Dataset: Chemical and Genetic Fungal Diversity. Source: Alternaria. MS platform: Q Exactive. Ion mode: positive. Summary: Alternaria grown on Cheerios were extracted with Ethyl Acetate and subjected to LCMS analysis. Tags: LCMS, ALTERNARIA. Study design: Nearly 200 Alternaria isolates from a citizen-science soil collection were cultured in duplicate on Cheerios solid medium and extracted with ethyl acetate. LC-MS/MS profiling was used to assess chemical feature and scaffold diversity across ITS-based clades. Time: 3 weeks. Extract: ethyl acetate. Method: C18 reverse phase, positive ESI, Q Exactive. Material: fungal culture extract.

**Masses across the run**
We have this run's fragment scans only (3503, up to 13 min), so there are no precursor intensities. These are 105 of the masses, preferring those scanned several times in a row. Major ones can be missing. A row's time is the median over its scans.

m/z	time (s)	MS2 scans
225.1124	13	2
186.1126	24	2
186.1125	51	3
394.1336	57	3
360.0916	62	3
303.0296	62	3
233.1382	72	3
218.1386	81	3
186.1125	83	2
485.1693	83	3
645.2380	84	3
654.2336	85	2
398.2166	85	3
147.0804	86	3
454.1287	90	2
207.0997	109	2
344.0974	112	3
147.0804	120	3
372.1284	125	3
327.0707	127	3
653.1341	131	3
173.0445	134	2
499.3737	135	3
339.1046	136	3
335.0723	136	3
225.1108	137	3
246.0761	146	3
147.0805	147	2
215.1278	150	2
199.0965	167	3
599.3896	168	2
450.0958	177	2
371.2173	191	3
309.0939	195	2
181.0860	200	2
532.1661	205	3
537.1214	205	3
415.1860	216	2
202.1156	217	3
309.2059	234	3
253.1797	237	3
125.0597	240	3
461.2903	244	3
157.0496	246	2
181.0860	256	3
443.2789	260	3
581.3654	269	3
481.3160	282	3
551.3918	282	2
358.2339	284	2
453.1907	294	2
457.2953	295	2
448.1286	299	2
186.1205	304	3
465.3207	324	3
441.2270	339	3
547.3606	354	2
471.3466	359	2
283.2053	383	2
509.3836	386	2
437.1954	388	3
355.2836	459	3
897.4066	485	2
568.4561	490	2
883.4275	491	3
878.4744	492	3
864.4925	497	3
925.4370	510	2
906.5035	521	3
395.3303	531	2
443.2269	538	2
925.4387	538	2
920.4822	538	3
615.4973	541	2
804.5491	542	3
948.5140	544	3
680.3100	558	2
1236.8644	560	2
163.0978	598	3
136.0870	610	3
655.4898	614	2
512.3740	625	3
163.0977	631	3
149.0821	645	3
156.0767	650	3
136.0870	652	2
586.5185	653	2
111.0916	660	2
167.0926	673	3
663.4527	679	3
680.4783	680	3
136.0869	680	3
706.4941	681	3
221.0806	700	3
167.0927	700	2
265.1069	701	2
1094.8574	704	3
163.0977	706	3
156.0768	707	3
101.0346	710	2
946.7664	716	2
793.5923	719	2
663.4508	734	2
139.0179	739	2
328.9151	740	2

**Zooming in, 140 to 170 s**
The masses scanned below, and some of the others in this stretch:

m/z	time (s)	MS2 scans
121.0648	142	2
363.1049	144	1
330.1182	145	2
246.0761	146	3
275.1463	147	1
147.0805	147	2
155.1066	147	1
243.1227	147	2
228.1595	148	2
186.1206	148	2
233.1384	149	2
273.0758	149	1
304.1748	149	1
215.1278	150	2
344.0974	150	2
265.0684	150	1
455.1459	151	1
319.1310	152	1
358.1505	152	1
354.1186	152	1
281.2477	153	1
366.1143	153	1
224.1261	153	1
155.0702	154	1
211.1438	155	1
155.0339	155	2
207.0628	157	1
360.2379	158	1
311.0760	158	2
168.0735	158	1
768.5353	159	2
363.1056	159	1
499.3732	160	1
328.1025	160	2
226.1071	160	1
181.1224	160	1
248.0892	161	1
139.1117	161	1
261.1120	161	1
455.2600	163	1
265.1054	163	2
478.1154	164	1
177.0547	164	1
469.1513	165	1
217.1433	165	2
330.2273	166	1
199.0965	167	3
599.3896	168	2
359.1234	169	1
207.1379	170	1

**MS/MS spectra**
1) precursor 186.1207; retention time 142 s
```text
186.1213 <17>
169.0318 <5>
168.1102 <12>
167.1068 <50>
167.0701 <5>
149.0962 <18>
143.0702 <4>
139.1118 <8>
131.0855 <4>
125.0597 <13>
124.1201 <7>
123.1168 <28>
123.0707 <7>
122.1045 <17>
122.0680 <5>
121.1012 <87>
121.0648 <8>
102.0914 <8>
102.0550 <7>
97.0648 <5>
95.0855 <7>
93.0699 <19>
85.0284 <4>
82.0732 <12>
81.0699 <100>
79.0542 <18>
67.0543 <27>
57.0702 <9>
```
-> C10H17O3+; most likely C10H16O3 as [M+H]+. No structure assigned. The selected precursor is its M+1 isotope peak. Confidence 0.87.

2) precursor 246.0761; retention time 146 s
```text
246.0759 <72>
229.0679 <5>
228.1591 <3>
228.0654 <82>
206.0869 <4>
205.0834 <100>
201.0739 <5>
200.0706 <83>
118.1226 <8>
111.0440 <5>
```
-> C13H12NO4+; most likely C13H11NO4 as [M+H]+. No structure assigned. Confidence 0.86.
Peak assignments: 111.0440 = C6H7O2+; 200.0706 = C12H10NO2+ (loss of CH2O2); 228.0654 = C13H10NO3+ (loss of H2O); 246.0759 = C13H12NO4+ precursor

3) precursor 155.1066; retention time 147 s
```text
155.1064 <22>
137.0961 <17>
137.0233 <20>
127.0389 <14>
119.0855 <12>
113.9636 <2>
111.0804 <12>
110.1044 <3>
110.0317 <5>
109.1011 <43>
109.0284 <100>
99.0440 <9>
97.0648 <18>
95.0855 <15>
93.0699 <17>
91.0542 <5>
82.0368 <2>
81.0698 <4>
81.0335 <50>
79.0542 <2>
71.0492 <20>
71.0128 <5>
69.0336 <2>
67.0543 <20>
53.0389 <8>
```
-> C9H15O2+; most likely C9H14O2 as [M+H]+. No structure assigned. Confidence 0.73.
Peak assignments: 53.0389 = C4H5+; 67.0543 = C5H7+ (loss of C4H8O2); 71.0128 = C3H3O2+ (loss of C6H12); 71.0492 = C4H7O+ (loss of C5H8O); 81.0335 = C5H5O+ (loss of C4H10O); 91.0542 = C7H7+; 93.0699 = C7H9+ (loss of C2H6O2); 95.0855 = C7H11+ (loss of C2H4O2); 97.0648 = C6H9O+ (loss of C3H6O); 99.0440 = C5H7O2+ (loss of C4H8); 109.1011 = C8H13+ (loss of CH2O2); 111.0804 = C7H11O+ (loss of C2H4O); 119.0855 = C9H11+ (loss of 2 H2O); 137.0961 = C9H13O+ (loss of H2O); 155.1064 = C9H15O2+ precursor

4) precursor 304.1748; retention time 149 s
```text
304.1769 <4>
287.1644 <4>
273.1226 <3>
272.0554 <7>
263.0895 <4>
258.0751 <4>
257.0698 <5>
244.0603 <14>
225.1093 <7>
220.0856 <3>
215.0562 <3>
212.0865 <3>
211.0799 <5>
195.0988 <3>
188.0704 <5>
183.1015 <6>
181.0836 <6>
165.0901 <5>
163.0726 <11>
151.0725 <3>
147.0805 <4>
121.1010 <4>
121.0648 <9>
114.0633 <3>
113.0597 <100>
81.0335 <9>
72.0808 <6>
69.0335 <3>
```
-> Best ion formula, uncertain: C14H26NO6+. Confidence 0.58.
Peak assignments: 72.0808 = C4H10N+; 81.0335 = C5H5O+; 113.0597 = C6H9O2+; 121.0648 = C8H9O+; 165.0901 = C10H13O2+; 183.1015 = C10H15O3+; 188.0704 = C11H10NO2+; 304.1769 = C14H26NO6+ precursor

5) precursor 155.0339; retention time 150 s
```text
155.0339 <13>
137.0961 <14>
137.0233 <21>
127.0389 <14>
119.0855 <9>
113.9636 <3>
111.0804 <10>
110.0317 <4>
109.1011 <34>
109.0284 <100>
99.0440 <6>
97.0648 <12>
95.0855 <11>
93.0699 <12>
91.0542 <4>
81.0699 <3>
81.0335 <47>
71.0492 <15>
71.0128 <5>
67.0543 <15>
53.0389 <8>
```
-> C7H7O4+; most likely C7H6O4 as [M+H]+. No structure assigned. Confidence 0.82.
Peak assignments: 53.0389 = C4H5+; 67.0543 = C5H7+ (loss of C2O4); 71.0128 = C3H3O2+ (loss of C4H4O2); 71.0492 = C4H7O+ (loss of C3O3); 81.0335 = C5H5O+ (loss of C2H2O3); 99.0440 = C5H7O2+ (loss of C2O2); 109.0284 = C6H5O2+ (loss of CH2O2); 127.0389 = C6H7O3+ (loss of CO); 137.0233 = C7H5O3+ (loss of H2O); 155.0339 = C7H7O4+ precursor

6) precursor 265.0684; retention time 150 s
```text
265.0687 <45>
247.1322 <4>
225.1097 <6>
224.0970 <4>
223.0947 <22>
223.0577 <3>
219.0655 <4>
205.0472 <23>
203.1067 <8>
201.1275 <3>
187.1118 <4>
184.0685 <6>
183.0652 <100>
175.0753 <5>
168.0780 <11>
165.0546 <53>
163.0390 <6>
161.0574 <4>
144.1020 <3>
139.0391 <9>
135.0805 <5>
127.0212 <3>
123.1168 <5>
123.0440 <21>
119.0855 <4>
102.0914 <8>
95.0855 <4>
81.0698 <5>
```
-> C11H14NaO6+; most likely C11H14O6 as [M+Na]+. No structure assigned. This scan alone may not settle the call. Confidence 0.80.
Peak assignments: 81.0698 = C6H9+; 123.0440 = C7H7O2+; 135.0805 = C9H11O+; 139.0391 = C7H7O3+; 163.0390 = C9H7O3+; 165.0546 = C9H9O3+; 168.0780 = C9H12O3+•; 183.0652 = C9H11O4+ (loss of C2H3NaO2); 205.0472 = C9H10NaO4+ (loss of C2H4O2); 265.0687 = C11H14NaO6+ precursor

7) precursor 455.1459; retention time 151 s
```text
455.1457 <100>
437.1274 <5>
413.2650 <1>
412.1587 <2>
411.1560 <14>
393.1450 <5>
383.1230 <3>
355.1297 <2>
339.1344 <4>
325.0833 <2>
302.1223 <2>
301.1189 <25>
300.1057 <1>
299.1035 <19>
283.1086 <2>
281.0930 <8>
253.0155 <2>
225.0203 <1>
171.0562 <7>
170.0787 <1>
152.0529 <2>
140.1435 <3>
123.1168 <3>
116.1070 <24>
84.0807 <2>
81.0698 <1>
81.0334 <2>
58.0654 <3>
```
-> C18H28N2NaO8S+; most likely C18H28N2O8S as [M+Na]+. No structure assigned. Confidence 0.80.
Peak assignments: 58.0654 = C3H8N+; 81.0334 = C5H5O+; 81.0698 = C6H9+; 84.0807 = C5H10N+; 116.1070 = C6H14NO+; 123.1168 = C9H15+; 140.1435 = C9H18N+; 152.0529 = C8H10NS+; 170.0787 = C6H13NNaO3+; 253.0155 = C11H9O5S+; 281.0930 = C11H18N2NaO3S+; 283.1086 = C11H20N2NaO3S+; 325.0833 = C12H18N2NaO5S+; 339.1344 = C14H24N2NaO4S+; 355.1297 = C14H24N2NaO5S+; 393.1450 = C17H26N2NaO5S+ (loss of CH2O3); 411.1560 = C17H28N2NaO6S+ (loss of CO2); 455.1457 = C18H28N2NaO8S+ precursor

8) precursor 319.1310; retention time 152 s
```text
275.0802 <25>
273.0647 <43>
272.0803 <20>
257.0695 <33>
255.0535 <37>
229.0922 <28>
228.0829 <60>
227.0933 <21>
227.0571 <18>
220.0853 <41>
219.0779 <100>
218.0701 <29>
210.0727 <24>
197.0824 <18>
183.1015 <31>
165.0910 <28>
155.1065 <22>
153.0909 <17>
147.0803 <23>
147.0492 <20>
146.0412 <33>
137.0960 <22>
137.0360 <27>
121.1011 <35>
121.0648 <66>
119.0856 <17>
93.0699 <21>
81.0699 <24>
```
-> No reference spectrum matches. No formula scored well. Small ions: 165.0910 C10H13O2+, 155.1065 C9H15O2+, 153.0909 C9H13O2+, 137.0960 C9H13O+, 121.0648 C8H9O+, 119.0856 C9H11+, 93.0699 C7H9+, 81.0699 C6H9+.

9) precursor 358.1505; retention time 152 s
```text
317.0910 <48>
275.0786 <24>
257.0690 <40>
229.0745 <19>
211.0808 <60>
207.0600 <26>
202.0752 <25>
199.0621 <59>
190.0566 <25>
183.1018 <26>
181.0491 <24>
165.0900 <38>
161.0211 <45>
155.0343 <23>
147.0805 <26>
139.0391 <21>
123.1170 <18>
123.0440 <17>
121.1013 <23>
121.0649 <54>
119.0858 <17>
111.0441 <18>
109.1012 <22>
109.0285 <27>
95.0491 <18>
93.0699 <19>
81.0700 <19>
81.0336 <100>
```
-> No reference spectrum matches. No formula scored well. Small ions: 155.0343 C7H7O4+, 139.0391 C7H7O3+, 123.1170 C9H15+, 123.0440 C7H7O2+, 121.0649 C8H9O+, 119.0858 C9H11+, 111.0441 C6H7O2+, 109.1012 C8H13+, 109.0285 C6H5O2+, 95.0491 C6H7O+, 93.0699 C7H9+, 81.0700 C6H9+, 81.0336 C5H5O+.

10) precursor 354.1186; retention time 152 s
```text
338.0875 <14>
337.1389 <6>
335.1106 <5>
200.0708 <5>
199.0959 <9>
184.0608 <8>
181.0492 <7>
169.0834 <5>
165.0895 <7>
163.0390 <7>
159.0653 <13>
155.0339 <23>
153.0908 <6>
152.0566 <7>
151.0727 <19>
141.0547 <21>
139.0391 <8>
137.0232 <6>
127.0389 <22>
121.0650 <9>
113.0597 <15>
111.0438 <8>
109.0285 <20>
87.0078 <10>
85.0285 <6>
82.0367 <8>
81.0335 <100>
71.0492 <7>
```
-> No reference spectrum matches. Ranked ion formulas (unconfirmed): C16H20NO8+, score 0.56. If C16H20NO8+: fragments: 338.0875 C15H16NO8+, 200.0708 C12H10NO2+, 199.0959 C10H15O4+, 184.0608 C8H10NO4+, 181.0492 C9H9O4+, 163.0390 C9H7O3+, 159.0653 C7H11O4+, 155.0339 C7H7O4+, 153.0908 C9H13O2+, 141.0547 C7H9O3+, 139.0391 C7H7O3+, 137.0232 C7H5O3+, 127.0389 C6H7O3+, 121.0650 C8H9O+, 113.0597 C6H9O2+, 111.0438 C6H7O2+, 109.0285 C6H5O2+, 87.0078 C3H3O3+, 85.0285 C4H5O2+, 81.0335 C5H5O+, 71.0492 C4H7O+.

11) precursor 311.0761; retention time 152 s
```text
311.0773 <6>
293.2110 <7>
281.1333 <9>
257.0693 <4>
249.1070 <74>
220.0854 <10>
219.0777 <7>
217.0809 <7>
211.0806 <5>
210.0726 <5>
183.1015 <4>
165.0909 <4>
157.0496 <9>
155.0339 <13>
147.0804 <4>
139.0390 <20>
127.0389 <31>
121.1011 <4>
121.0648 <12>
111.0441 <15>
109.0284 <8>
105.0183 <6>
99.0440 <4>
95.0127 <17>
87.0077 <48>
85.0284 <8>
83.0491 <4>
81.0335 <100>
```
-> C14H15O8+; most likely C14H14O8 as [M+H]+. No structure assigned. Confidence 0.76.
Peak assignments: 81.0335 = C5H5O+; 83.0491 = C5H7O+; 85.0284 = C4H5O2+; 87.0077 = C3H3O3+; 95.0127 = C5H3O2+; 99.0440 = C5H7O2+; 105.0183 = C3H5O4+; 109.0284 = C6H5O2+; 111.0441 = C6H7O2+; 121.0648 = C8H9O+; 127.0389 = C6H7O3+; 139.0390 = C7H7O3+; 147.0804 = C10H11O+; 155.0339 = C7H7O4+; 157.0496 = C7H9O4+; 311.0773 = C14H15O8+ precursor

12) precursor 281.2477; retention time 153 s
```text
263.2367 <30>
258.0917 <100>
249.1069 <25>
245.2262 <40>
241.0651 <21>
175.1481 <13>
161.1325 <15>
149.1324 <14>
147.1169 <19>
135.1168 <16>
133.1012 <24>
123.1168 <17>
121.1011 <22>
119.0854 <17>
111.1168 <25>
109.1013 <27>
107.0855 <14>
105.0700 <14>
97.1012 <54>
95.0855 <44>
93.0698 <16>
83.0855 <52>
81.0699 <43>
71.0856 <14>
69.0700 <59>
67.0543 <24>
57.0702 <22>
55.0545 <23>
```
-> The ion is C18H33O2+. Confidence 1.00.
Peak assignments: 55.0545 = C4H7+; 57.0702 = C4H9+; 67.0543 = C5H7+; 69.0700 = C5H9+; 71.0856 = C5H11+; 81.0699 = C6H9+; 83.0855 = C6H11+; 93.0698 = C7H9+; 95.0855 = C7H11+; 97.1012 = C7H13+; 105.0700 = C8H9+; 107.0855 = C8H11+; 109.1013 = C8H13+; 111.1168 = C8H15+; 119.0854 = C9H11+; 123.1168 = C9H15+; 133.1012 = C10H13+; 135.1168 = C10H15+; 147.1169 = C11H15+; 149.1324 = C11H17+; 245.2262 = C18H29+ (loss of 2 H2O); 263.2367 = C18H31O+ (loss of H2O)

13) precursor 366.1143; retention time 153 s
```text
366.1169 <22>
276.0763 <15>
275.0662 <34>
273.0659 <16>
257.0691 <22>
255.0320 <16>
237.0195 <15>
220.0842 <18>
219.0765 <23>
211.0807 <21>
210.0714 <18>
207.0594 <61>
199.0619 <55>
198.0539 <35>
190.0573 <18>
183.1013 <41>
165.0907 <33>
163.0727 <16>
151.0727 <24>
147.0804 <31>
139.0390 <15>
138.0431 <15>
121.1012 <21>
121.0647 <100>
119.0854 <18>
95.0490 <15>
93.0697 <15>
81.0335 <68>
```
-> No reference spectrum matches. No formula scored well. Small ions: 139.0390 C7H7O3+, 121.0647 C8H9O+, 119.0854 C9H11+, 95.0490 C6H7O+, 93.0697 C7H9+, 81.0335 C5H5O+.

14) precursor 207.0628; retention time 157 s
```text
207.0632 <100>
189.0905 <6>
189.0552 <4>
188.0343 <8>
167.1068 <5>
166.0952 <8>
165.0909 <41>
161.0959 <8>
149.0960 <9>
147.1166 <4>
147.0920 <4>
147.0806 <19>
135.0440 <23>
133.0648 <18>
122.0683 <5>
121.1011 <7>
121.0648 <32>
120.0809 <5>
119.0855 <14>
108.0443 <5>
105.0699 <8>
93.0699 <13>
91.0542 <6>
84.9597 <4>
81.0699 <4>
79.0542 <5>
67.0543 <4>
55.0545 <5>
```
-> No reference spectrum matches. No formula scored well. Small ions: 121.0648 C8H9O+, 105.0699 C8H9+, 93.0699 C7H9+, 91.0542 C7H7+, 81.0699 C6H9+, 79.0542 C6H7+, 67.0543 C5H7+, 55.0545 C4H7+.

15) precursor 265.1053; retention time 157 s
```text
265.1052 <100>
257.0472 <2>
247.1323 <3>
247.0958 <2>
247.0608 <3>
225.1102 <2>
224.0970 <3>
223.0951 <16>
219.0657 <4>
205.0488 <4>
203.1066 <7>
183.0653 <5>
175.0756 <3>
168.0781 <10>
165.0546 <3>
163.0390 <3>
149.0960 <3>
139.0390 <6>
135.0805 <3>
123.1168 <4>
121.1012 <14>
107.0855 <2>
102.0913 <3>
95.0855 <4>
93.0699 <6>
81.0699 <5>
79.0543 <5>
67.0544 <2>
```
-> Best ion formula, uncertain: C12H18NaO5+. This scan alone may not settle the call. Confidence 0.70.
Peak assignments: 67.0544 = C5H7+; 79.0543 = C6H7+; 81.0699 = C6H9+; 93.0699 = C7H9+; 95.0855 = C7H11+; 107.0855 = C8H11+; 123.1168 = C9H15+; 135.0805 = C9H11O+; 139.0390 = C7H7O3+; 149.0960 = C10H13O+; 163.0390 = C9H7O3+; 165.0546 = C9H9O3+; 168.0781 = C9H12O3+•; 175.0756 = C11H11O2+; 183.0653 = C9H11O4+ (loss of C3H7NaO); 265.1052 = C12H18NaO5+ precursor

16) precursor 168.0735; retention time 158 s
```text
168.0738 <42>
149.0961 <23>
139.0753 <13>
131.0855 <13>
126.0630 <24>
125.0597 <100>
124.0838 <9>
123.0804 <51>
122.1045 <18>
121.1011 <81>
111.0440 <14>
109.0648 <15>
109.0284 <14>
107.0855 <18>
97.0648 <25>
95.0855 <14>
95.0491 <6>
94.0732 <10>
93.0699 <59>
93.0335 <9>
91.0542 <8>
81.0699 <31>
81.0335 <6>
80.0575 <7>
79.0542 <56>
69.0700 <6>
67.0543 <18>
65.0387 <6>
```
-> The ion is C9H11O3+. The selected precursor is its M+1 isotope peak. Confidence 0.97.

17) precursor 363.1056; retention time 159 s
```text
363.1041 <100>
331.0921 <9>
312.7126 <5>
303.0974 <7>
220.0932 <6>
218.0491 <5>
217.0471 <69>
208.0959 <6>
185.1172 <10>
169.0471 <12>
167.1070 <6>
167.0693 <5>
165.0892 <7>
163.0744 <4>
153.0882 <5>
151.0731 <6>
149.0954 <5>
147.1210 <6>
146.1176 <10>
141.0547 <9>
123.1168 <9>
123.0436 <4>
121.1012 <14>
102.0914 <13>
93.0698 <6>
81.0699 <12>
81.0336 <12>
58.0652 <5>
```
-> Best ion formula, uncertain: C16H20NaO8+. This scan alone may not settle the call. Confidence 0.63.
Peak assignments: 81.0336 = C5H5O+; 81.0699 = C6H9+; 93.0698 = C7H9+; 123.0436 = C7H7O2+; 123.1168 = C9H15+; 141.0547 = C7H9O3+; 149.0954 = C10H13O+; 151.0731 = C7H12NaO2+; 153.0882 = C7H14NaO2+; 163.0744 = C10H11O2+; 165.0892 = C8H14NaO2+; 167.0693 = C9H11O3+; 167.1070 = C10H15O2+; 169.0471 = C6H10NaO4+; 185.1172 = C10H17O3+; 217.0471 = C10H10NaO4+; 363.1041 = C16H20NaO8+ precursor

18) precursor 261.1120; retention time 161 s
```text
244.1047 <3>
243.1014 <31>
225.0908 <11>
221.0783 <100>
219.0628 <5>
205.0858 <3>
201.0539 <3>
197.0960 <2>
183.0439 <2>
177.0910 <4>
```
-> C15H17O4+; most likely C15H16O4 as [M+H]+. No structure assigned. Some main peaks are unassigned, so the spectrum may be mixed.

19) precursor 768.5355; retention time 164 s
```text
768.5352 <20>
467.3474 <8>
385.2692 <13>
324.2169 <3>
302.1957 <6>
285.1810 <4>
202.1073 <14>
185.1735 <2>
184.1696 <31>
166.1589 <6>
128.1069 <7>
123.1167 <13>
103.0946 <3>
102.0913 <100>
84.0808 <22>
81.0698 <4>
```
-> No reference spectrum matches. No formula scored well. Small ions: 166.1589 C11H20N+, 128.1069 C7H14NO+, 123.1167 C9H15+, 102.0913 C5H12NO+, 84.0808 C5H10N+.

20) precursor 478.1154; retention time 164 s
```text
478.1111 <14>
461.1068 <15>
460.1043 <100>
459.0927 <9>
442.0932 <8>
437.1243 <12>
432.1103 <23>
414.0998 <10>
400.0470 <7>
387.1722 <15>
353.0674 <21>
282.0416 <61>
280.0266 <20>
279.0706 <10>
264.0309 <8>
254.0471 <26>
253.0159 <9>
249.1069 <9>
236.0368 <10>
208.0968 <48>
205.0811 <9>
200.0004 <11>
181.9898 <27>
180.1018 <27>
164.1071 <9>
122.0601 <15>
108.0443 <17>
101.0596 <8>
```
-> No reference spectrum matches. No formula scored well. Precursor loses H2O to 460.1043, CH2O2 to 432.1103, CH2O2 + H2O to 414.0998. Small ions: 164.1071 C10H14NO+, 122.0601 C7H8NO+, 108.0443 C6H6NO+, 101.0596 C5H9O2+.

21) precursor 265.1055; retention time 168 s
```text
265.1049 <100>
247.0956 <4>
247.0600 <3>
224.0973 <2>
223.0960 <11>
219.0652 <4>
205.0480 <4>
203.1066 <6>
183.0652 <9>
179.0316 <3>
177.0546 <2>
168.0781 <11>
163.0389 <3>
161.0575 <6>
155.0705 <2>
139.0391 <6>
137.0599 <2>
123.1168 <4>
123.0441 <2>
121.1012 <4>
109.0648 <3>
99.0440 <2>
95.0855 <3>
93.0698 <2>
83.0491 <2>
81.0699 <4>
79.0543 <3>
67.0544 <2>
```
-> Best ion formula, uncertain: C12H18NaO5+. This scan alone may not settle the call. Confidence 0.71.
Peak assignments: 67.0544 = C5H7+; 79.0543 = C6H7+; 81.0699 = C6H9+; 83.0491 = C5H7O+; 93.0698 = C7H9+; 95.0855 = C7H11+; 99.0440 = C5H7O2+; 109.0648 = C7H9O+; 123.0441 = C7H7O2+; 123.1168 = C9H15+; 137.0599 = C8H9O2+; 139.0391 = C7H7O3+; 155.0705 = C8H11O3+; 161.0575 = C8H10NaO2+; 163.0389 = C9H7O3+; 168.0781 = C9H12O3+•; 177.0546 = C10H9O3+; 179.0316 = C7H8NaO4+ (loss of C5H10O); 183.0652 = C9H11O4+ (loss of C3H7NaO); 205.0480 = C9H10NaO4+ (loss of C3H8O); 223.0960 = C12H15O4+; 265.1049 = C12H18NaO5+ precursor

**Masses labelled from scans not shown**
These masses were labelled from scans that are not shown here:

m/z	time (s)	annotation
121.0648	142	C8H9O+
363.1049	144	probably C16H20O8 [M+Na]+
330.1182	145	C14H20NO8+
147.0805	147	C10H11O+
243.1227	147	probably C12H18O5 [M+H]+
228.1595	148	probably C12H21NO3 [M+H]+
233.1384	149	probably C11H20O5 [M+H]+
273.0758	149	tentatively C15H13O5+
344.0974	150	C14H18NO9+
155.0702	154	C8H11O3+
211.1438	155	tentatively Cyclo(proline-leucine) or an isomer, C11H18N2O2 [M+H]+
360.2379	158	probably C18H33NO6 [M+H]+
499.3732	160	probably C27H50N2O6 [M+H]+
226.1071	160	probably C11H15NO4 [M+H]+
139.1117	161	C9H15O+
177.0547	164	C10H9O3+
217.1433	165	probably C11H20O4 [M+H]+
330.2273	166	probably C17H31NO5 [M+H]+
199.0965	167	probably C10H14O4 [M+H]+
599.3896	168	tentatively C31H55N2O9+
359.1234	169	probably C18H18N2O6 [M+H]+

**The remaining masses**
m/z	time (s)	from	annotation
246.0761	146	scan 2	probably C13H11NO4 [M+H]+
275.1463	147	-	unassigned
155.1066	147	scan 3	probably C9H14O2 [M+H]+
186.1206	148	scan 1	perhaps an isotope peak of C10H17O3+
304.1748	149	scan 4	tentatively C14H26NO6+
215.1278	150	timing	probably [M+H-H2O]+ of the molecule that gives 233.1384 (C11H20O5)
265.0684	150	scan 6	probably C11H14O6 [M+Na]+
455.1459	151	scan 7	probably C18H28N2O8S [M+Na]+
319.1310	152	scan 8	unassigned
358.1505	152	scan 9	unassigned
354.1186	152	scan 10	unassigned
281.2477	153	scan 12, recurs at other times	C18H33O2+ (perhaps background, or a peak's tail)
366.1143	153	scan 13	unassigned
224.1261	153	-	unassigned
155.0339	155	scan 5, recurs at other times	probably C7H6O4 [M+H]+ (perhaps background, or a peak's tail)
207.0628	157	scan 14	unassigned
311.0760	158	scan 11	probably C14H14O8 [M+H]+
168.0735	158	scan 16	perhaps an isotope peak of C9H11O3+
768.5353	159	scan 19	unassigned
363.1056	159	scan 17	tentatively C16H20NaO8+
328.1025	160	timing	probably [M+NH4]+ of the molecule that gives 311.0760 (C14H14O8)
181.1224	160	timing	probably [M+H-2H2O]+ of the molecule that gives 217.1433 (C11H20O4)
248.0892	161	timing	probably [M+Na]+ of the molecule that gives 226.1071 (C11H15NO4)
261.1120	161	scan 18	probably C15H16O4 [M+H]+ (the spectrum may be mixed)
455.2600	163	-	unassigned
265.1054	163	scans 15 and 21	tentatively C12H18NaO5+
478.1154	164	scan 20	unassigned
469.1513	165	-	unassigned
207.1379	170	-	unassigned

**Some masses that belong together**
- At 149 s, 2 masses probably come from one molecule, C11H20O5: 233.1384 [M+H]+ and 215.1278 [M+H-H2O]+.
- At 158 s, 2 masses probably come from one molecule, C14H14O8: 311.0760 [M+H]+ and 328.1025 [M+NH4]+.
- At 160 s, 2 masses probably come from one molecule, C11H15NO4: 226.1071 [M+H]+ and 248.0892 [M+Na]+.
- At 165 s, 2 masses probably come from one molecule, C11H20O4: 217.1433 [M+H]+ and 181.1224 [M+H-2H2O]+.